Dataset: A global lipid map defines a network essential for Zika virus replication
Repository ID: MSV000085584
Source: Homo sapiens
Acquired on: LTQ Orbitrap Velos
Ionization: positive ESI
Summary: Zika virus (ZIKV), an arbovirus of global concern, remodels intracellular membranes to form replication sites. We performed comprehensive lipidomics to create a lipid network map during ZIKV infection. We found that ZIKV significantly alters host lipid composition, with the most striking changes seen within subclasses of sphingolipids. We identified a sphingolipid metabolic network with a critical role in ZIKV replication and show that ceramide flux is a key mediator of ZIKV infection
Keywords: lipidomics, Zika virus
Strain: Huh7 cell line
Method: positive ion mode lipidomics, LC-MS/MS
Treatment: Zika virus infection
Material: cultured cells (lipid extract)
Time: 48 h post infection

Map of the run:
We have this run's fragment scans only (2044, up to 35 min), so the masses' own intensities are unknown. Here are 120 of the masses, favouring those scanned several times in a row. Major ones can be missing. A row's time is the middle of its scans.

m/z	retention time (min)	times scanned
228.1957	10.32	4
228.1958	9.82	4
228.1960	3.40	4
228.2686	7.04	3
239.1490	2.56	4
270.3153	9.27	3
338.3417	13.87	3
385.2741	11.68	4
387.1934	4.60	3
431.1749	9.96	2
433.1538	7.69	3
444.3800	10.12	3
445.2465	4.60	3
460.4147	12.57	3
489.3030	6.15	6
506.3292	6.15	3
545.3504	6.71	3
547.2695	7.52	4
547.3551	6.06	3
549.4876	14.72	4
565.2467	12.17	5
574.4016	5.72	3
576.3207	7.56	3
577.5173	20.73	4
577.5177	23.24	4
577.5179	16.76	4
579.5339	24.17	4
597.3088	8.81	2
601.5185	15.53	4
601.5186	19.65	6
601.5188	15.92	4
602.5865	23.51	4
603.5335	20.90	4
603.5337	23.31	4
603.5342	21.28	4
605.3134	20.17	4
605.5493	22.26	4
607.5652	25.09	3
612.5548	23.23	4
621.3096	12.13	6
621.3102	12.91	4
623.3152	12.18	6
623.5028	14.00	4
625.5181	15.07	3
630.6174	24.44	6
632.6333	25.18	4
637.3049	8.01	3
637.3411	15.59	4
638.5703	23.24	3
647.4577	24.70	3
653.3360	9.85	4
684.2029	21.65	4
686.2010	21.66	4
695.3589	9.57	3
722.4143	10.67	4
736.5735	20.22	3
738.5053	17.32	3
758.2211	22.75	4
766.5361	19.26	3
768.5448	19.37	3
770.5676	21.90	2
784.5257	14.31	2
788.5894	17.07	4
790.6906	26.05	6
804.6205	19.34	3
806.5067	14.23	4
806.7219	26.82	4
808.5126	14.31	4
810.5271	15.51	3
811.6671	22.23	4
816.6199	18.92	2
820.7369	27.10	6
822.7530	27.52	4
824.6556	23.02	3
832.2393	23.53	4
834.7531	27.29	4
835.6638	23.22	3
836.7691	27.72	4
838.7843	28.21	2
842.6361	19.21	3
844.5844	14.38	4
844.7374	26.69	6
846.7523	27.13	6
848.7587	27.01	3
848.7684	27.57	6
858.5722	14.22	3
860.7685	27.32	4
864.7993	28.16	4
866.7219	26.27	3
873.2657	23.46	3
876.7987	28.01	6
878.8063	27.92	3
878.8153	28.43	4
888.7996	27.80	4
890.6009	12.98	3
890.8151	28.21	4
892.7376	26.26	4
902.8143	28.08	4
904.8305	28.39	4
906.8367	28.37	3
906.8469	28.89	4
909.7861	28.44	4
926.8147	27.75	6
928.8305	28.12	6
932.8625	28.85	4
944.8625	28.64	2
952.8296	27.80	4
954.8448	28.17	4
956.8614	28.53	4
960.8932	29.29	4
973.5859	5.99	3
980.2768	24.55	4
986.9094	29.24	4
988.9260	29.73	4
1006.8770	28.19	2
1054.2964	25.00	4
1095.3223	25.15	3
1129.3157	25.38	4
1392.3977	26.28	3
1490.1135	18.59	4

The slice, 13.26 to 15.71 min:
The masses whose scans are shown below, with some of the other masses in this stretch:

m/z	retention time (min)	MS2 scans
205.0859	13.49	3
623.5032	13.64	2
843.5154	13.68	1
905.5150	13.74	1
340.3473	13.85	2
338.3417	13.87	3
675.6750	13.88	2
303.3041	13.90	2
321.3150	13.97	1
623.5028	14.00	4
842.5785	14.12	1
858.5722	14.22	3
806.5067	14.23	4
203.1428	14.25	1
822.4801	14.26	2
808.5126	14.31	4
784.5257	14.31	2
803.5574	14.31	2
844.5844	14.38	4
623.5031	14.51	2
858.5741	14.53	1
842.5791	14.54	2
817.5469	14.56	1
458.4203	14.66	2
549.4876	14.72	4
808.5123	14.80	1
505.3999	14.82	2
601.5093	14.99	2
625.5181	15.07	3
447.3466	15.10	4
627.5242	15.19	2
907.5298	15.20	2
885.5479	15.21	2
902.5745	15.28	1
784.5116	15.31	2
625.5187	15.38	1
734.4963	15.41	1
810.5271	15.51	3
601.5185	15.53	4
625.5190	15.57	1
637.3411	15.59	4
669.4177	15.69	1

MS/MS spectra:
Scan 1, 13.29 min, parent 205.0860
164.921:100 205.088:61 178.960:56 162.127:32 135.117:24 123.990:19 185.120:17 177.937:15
Reads as inorganic or metal-containing ion. A better scan would help confirm this.

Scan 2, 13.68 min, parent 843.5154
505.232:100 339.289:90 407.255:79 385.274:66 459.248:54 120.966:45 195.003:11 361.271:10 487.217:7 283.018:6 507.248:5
Best ion formula, uncertain: C46H77NaO10P+.
Fragment ions: 507.248: C25H41NaO7P+ | 505.232: C25H39NaO7P+ | 459.248: C21H41NaO7P+ | 385.274: C25H37O3+ | 361.271: C21H38NaO3+ | 339.289: C21H39O3+ | 283.018: C6H13NaO9P+ | 195.003: C3H9NaO6P+

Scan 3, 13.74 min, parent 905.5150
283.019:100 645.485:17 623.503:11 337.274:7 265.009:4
Lipid PI 38:6 (C47H79O13P, [M+Na]+); chains and positions are not fixed.
Fragment ions: 337.274: C21H37O3+ | 283.019: C6H13NaO9P+ | 265.009: C6H11NaO8P+

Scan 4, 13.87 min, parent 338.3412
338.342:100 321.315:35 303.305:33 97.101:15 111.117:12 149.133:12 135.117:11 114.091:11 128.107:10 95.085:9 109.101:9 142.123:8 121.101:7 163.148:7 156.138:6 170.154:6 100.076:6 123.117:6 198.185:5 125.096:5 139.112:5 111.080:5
C22H43NO, seen as [M+H]+: FA 22:1 amide. The chain is known only by its carbons and double bonds.
Fragment ions: 338.342: precursor | 321.315: C22H41O+ | 303.305: C22H39+ | 198.185: C12H24NO+ | 170.154: C10H20NO+ | 163.148: C12H19+ | 156.138: C9H18NO+ | 149.133: C11H17+ | 142.123: C8H16NO+ | 139.112: C9H15O+ | 135.117: C10H15+ | 128.107: C7H14NO+ | 123.117: C9H15+ | 121.101: C9H13+ | 114.091: C6H12NO+ | 111.117: C8H15+ | 109.101: C8H13+ | 97.101: C7H13+

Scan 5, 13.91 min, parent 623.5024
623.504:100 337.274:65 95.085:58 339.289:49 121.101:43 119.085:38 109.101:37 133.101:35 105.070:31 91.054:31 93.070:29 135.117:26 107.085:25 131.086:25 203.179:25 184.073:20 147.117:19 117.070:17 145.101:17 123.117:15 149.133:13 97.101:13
Level 4: C41H67O4+.
Fragment ions: 623.504: precursor | 339.289: C21H39O3+ | 337.274: C21H37O3+ | 203.179: C15H23+ | 149.133: C11H17+ | 147.117: C11H15+ | 145.101: C11H13+ | 135.117: C10H15+ | 133.101: C10H13+ | 131.086: C10H11+ | 123.117: C9H15+ | 121.101: C9H13+ | 119.085: C9H11+ | 117.070: C9H9+ | 109.101: C8H13+ | 107.085: C8H11+ | 105.070: C8H9+ | 97.101: C7H13+ | 95.085: C7H11+ | 93.070: C7H9+ | 91.054: C7H7+

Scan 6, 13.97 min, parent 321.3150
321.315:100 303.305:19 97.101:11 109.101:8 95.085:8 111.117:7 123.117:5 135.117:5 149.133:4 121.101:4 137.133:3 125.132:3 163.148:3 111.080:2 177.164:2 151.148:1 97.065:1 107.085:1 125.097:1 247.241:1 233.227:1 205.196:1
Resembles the [M+H-H2O]+ spectrum of Lactobacillic acid (CCCCCCC1CC1CCCCCCCCCC(=O)O, m/z 279.2682); the precursor differs by +C3H6. That gives C22H41O+.
Fragment ions: 321.315: precursor | 303.305: C22H39+ | 247.241: C18H31+ | 233.227: C17H29+ | 205.196: C15H25+ | 177.164: C13H21+ | 163.148: C12H19+ | 151.148: C11H19+ | 149.133: C11H17+ | 137.133: C10H17+ | 135.117: C10H15+ | 125.132: C9H17+ | 125.097: C8H13O+ | 123.117: C9H15+ | 121.101: C9H13+ | 111.117: C8H15+ | 111.080: C7H11O+ | 109.101: C8H13+ | 107.085: C8H11+ | 97.101: C7H13+ | 97.065: C6H9O+ | 95.085: C7H11+

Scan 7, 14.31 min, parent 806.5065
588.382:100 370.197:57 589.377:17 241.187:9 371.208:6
C48H69N3NaO6+; most likely C48H69N3O6 as [M+Na]+. No structure assigned. A better scan would help confirm this.

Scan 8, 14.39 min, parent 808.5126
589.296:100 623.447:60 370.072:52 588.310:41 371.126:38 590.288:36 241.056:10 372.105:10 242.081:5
Best ion formula, uncertain: C48H69N3NaO6+. The selected precursor is its M+2 isotope peak.

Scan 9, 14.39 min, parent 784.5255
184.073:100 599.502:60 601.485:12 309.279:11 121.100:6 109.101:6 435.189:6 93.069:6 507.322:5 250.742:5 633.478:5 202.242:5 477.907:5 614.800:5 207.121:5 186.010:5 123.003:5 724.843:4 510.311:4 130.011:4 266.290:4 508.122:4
Comes out with scan 7, and together they fit one molecule, C48H69N3O6, as [M+Na]+ there and [M+H]+ here. Without that clue: By mass alone: 109.101 C8H13+, 93.069 C7H9+.

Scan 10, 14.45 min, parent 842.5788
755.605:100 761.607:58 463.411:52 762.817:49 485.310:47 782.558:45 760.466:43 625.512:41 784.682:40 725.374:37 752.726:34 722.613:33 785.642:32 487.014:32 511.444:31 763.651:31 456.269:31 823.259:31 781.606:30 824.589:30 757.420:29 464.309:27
Losses from the precursor: C2H4O2 to 782.558.

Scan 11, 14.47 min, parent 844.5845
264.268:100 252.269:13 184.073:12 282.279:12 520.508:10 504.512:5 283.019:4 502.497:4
Tentatively the lipid PE 44:8 (C49H82NO8P, [M+H]+). A better scan would help confirm this.
Fragment ions: 520.508: C34H66NO2+ | 504.512: C34H66NO+ | 502.497: C34H64NO+ | 282.279: C18H36NO+ | 264.268: C18H34N+ | 252.269: C17H34N+ | 184.073: C5H15NO4P+

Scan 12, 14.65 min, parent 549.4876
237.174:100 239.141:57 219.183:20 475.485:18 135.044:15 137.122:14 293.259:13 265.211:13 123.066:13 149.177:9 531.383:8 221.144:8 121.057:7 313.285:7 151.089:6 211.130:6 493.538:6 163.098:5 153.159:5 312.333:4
The ion is C35H65O4+. A better scan would help confirm this.

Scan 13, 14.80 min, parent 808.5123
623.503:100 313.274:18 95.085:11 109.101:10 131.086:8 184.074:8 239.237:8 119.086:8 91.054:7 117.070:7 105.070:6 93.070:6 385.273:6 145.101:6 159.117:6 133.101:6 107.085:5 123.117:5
Fragments are those of a phosphatidylserine. Mass fits PS 38:6, C44H74NO10P, as [M+H]+. Only the total of carbons and double bonds is known.
Fragment ions: 385.273: C25H37O3+ | 313.274: C19H37O3+ | 239.237: C16H31O+ | 159.117: C12H15+ | 145.101: C11H13+ | 133.101: C10H13+ | 131.086: C10H11+ | 123.117: C9H15+ | 119.086: C9H11+ | 117.070: C9H9+ | 109.101: C8H13+ | 107.085: C8H11+ | 105.070: C8H9+ | 95.085: C7H11+ | 93.070: C7H9+ | 91.054: C7H7+

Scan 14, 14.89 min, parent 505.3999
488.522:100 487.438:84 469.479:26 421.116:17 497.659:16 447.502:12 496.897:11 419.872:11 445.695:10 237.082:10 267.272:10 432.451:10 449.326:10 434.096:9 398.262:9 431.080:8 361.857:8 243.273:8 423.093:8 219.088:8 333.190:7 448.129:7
Best ion formula, uncertain: C30H53N2O4+. A better scan would help confirm this. Much of the strong signal is not assigned to this ion.

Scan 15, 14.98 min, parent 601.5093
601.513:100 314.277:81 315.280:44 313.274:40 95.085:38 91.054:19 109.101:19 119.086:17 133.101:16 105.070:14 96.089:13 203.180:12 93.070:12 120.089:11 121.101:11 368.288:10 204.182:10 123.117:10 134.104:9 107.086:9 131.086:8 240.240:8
By mass alone: 133.101 C10H13+, 131.086 C10H11+, 123.117 C9H15+, 121.101 C9H13+, 119.086 C9H11+, 109.101 C8H13+, 107.086 C8H11+, 105.070 C8H9+, 95.085 C7H11+, 93.070 C7H9+, 91.054 C7H7+. Possible markers: 91.054 (benzyl or tropylium).

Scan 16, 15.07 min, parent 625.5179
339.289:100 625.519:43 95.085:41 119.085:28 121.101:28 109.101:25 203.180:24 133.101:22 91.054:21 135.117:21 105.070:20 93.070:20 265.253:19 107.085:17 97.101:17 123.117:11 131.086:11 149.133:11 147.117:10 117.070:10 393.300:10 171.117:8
The ion is C41H69O4+.
Fragment ions: 625.519: precursor | 393.300: C24H41O4+ | 339.289: C21H39O3+ | 265.253: C18H33O+ | 203.180: C15H23+ | 171.117: C13H15+ | 149.133: C11H17+ | 147.117: C11H15+ | 135.117: C10H15+ | 133.101: C10H13+ | 131.086: C10H11+ | 123.117: C9H15+ | 121.101: C9H13+ | 119.085: C9H11+ | 117.070: C9H9+ | 109.101: C8H13+ | 107.085: C8H11+ | 105.070: C8H9+ | 97.101: C7H13+ | 95.085: C7H11+ | 93.070: C7H9+ | 91.054: C7H7+

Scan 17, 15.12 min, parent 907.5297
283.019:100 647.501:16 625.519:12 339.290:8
C47H81NaO13P+; most likely C47H81O13P as [M+Na]+. No structure assigned.
Fragment ions: 339.290: C21H39O3+ | 283.019: C6H13NaO9P+

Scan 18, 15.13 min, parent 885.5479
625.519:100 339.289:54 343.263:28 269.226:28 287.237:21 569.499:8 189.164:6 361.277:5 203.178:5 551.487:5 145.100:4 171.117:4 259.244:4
Appears at about the same time as scan 17, and the two masses fit one molecule, C47H81O13P, as [M+Na]+ there and [M+H]+ here. The ion is then C47H82O13P+.
Fragment ions: 343.263: C23H35O2+ | 339.289: C21H39O3+ | 287.237: C20H31O+ | 269.226: C20H29+ | 189.164: C14H21+ | 171.117: C13H15+

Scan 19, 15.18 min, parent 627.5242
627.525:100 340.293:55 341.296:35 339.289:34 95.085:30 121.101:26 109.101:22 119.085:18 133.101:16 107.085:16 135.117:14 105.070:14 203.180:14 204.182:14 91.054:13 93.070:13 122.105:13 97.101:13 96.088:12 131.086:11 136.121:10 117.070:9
Best ion formula, uncertain: C41H69O4+. The selected precursor is its M+2 isotope peak.

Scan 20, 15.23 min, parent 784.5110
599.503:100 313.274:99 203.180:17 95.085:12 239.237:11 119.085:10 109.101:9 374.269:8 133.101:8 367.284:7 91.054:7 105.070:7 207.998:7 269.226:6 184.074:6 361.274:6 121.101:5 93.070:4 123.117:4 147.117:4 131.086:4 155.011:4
Fragments are those of a phosphatidylserine. Mass fits PS 36:4, C42H74NO10P, as [M+H]+.
Fragment ions: 599.503: C39H67O4+ | 374.269: C23H36NO3+ | 367.284: C22H39O4+ | 361.274: C23H37O3+ | 313.274: C19H37O3+ | 269.226: C20H29+ | 239.237: C16H31O+ | 203.180: C15H23+ | 155.011: C3H8O5P+ | 147.117: C11H15+ | 133.101: C10H13+ | 131.086: C10H11+ | 123.117: C9H15+ | 121.101: C9H13+ | 119.085: C9H11+ | 109.101: C8H13+ | 105.070: C8H9+ | 95.085: C7H11+ | 93.070: C7H9+ | 91.054: C7H7+

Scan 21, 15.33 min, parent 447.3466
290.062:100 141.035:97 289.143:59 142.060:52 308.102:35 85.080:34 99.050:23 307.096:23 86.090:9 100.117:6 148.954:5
Best ion formula, uncertain: C28H47O4+. A better scan would help confirm this. Much of the strong signal is not assigned to this ion.

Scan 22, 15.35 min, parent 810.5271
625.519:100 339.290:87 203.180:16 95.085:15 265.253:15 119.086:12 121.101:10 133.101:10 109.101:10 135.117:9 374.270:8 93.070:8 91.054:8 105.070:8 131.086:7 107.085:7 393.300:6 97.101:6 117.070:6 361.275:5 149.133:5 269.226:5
phosphatidylserine; PS 38:5; C44H76NO10P; [M+H]+. Only the total of carbons and double bonds is known.
Fragment ions: 393.300: C24H41O4+ | 374.270: C23H36NO3+ | 361.275: C23H37O3+ | 339.290: C21H39O3+ | 269.226: C20H29+ | 265.253: C18H33O+ | 203.180: C15H23+ | 149.133: C11H17+ | 135.117: C10H15+ | 133.101: C10H13+ | 131.086: C10H11+ | 121.101: C9H13+ | 119.086: C9H11+ | 117.070: C9H9+ | 109.101: C8H13+ | 107.085: C8H11+ | 105.070: C8H9+ | 97.101: C7H13+ | 95.085: C7H11+ | 93.070: C7H9+ | 91.054: C7H7+

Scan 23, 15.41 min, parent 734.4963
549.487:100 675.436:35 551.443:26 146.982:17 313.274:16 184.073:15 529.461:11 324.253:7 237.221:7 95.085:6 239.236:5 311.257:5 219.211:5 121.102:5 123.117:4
C38H73NO10P+; most likely C38H72NO10P as [M+H]+. No structure assigned.
Fragment ions: 551.443: C30H64O6P+ | 549.487: C35H65O4+ | 529.461: C35H61O3+ | 324.253: C19H34NO3+ | 313.274: C19H37O3+ | 311.257: C19H35O3+ | 239.236: C16H31O+ | 237.221: C16H29O+ | 219.211: C16H27+ | 184.073: C5H15NO4P+ | 123.117: C9H15+ | 121.102: C9H13+ | 95.085: C7H11+

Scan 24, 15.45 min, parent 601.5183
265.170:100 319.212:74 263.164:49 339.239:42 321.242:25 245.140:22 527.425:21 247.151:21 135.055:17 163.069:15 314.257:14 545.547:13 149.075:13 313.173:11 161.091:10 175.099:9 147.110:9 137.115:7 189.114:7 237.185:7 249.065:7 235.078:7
Best ion formula, uncertain: C39H69O4+. A better scan would help confirm this.

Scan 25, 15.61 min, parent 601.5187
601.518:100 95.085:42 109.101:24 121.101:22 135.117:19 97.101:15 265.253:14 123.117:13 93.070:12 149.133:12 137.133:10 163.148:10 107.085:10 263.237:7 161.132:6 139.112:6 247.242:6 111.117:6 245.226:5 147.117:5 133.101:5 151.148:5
C39H69O4+; most likely C39H70O5 as [M+H-H2O]+. No structure assigned.
Fragment ions: 601.518: precursor | 265.253: C18H33O+ | 263.237: C18H31O+ | 247.242: C18H31+ | 245.226: C18H29+ | 163.148: C12H19+ | 161.132: C12H17+ | 151.148: C11H19+ | 149.133: C11H17+ | 147.117: C11H15+ | 139.112: C9H15O+ | 137.133: C10H17+ | 135.117: C10H15+ | 133.101: C10H13+ | 123.117: C9H15+ | 121.101: C9H13+ | 111.117: C8H15+ | 109.101: C8H13+ | 107.085: C8H11+ | 97.101: C7H13+ | 95.085: C7H11+ | 93.070: C7H9+

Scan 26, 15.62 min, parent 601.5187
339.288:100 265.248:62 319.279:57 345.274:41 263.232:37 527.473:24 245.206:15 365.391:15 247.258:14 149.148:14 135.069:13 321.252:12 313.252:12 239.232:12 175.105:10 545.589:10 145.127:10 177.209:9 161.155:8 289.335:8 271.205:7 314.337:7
Best ion formula, uncertain: C39H69O4+.

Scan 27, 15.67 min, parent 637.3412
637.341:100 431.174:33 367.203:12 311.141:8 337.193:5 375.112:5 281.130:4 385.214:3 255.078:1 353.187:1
Candidate ion formulas, none certain: C34H55O7P2+ 0.50. The first would be C34H54O7P2 as [M+H]+. Under C34H55O7P2+: peaks explained: 431.174 C20H33O6P2+, 375.112 C16H25O6P2+, 367.203 C20H32O4P+, 353.187 C19H30O4P+, 337.193 C19H30O3P+, 311.141 C16H24O4P+, 281.130 C15H22O3P+, 255.078 C12H16O4P+.

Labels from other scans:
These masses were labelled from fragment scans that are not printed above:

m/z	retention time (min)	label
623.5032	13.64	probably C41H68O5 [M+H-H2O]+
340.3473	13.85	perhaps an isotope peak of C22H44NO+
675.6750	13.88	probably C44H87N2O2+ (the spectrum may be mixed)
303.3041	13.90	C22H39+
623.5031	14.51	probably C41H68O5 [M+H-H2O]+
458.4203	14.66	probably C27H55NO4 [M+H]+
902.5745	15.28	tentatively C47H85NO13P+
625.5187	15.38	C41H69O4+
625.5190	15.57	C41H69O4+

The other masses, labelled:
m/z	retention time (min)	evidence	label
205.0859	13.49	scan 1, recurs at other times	probably an inorganic or metal-containing ion (perhaps background, or a peak's tail)
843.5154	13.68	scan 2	tentatively C46H77NaO10P+
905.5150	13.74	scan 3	PI 38:6, C47H79O13P [M+Na]+
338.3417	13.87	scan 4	putatively FA 22:1 amide, C22H43NO [M+H]+, usually a lab contaminant
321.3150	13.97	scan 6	C22H41O+
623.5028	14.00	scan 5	C41H67O4+
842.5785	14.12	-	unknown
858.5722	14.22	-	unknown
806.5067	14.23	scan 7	probably C48H69N3O6 [M+Na]+
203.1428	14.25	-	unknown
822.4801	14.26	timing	probably [M+K]+ of the molecule that gives 806.5067 (C48H69N3O6)
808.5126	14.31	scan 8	perhaps an isotope peak of C48H69N3NaO6+
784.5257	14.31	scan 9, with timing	probably [M+H]+ of the molecule that gives 806.5067 (C48H69N3O6)
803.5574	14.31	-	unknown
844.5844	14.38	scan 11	tentatively PE 44:8, C49H82NO8P [M+H]+
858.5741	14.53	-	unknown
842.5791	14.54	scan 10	unknown
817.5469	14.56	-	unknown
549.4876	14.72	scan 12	probably C35H65O4+
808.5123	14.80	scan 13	PS 38:6, C44H74NO10P [M+H]+
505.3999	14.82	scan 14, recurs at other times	tentatively C30H53N2O4+ (the spectrum may be mixed) (perhaps background, or a peak's tail)
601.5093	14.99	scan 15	unknown
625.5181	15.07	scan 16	C41H69O4+
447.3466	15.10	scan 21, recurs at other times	tentatively C28H47O4+ (the spectrum may be mixed) (perhaps background, or a peak's tail)
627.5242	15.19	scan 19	perhaps an isotope peak of C41H69O4+
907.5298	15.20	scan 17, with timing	probably [M+Na]+ of the molecule that gives 885.5479 (C47H81O13P)
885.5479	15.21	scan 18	probably C47H81O13P [M+H]+
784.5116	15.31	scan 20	PS 36:4, C42H74NO10P [M+H]+
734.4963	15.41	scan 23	probably C38H72NO10P [M+H]+
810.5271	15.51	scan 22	PS 38:5, C44H76NO10P [M+H]+
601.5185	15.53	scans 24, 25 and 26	probably C39H70O5 [M+H-H2O]+
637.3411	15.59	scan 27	unknown
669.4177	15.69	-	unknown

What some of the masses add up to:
- At 14.23 min, 3 masses probably come from one molecule, C48H69N3O6: 806.5067 [M+Na]+, 784.5257 [M+H]+ and 822.4801 [M+K]+.
- At 15.21 min, 2 masses probably come from one molecule, C47H81O13P: 885.5479 [M+H]+ and 907.5298 [M+Na]+.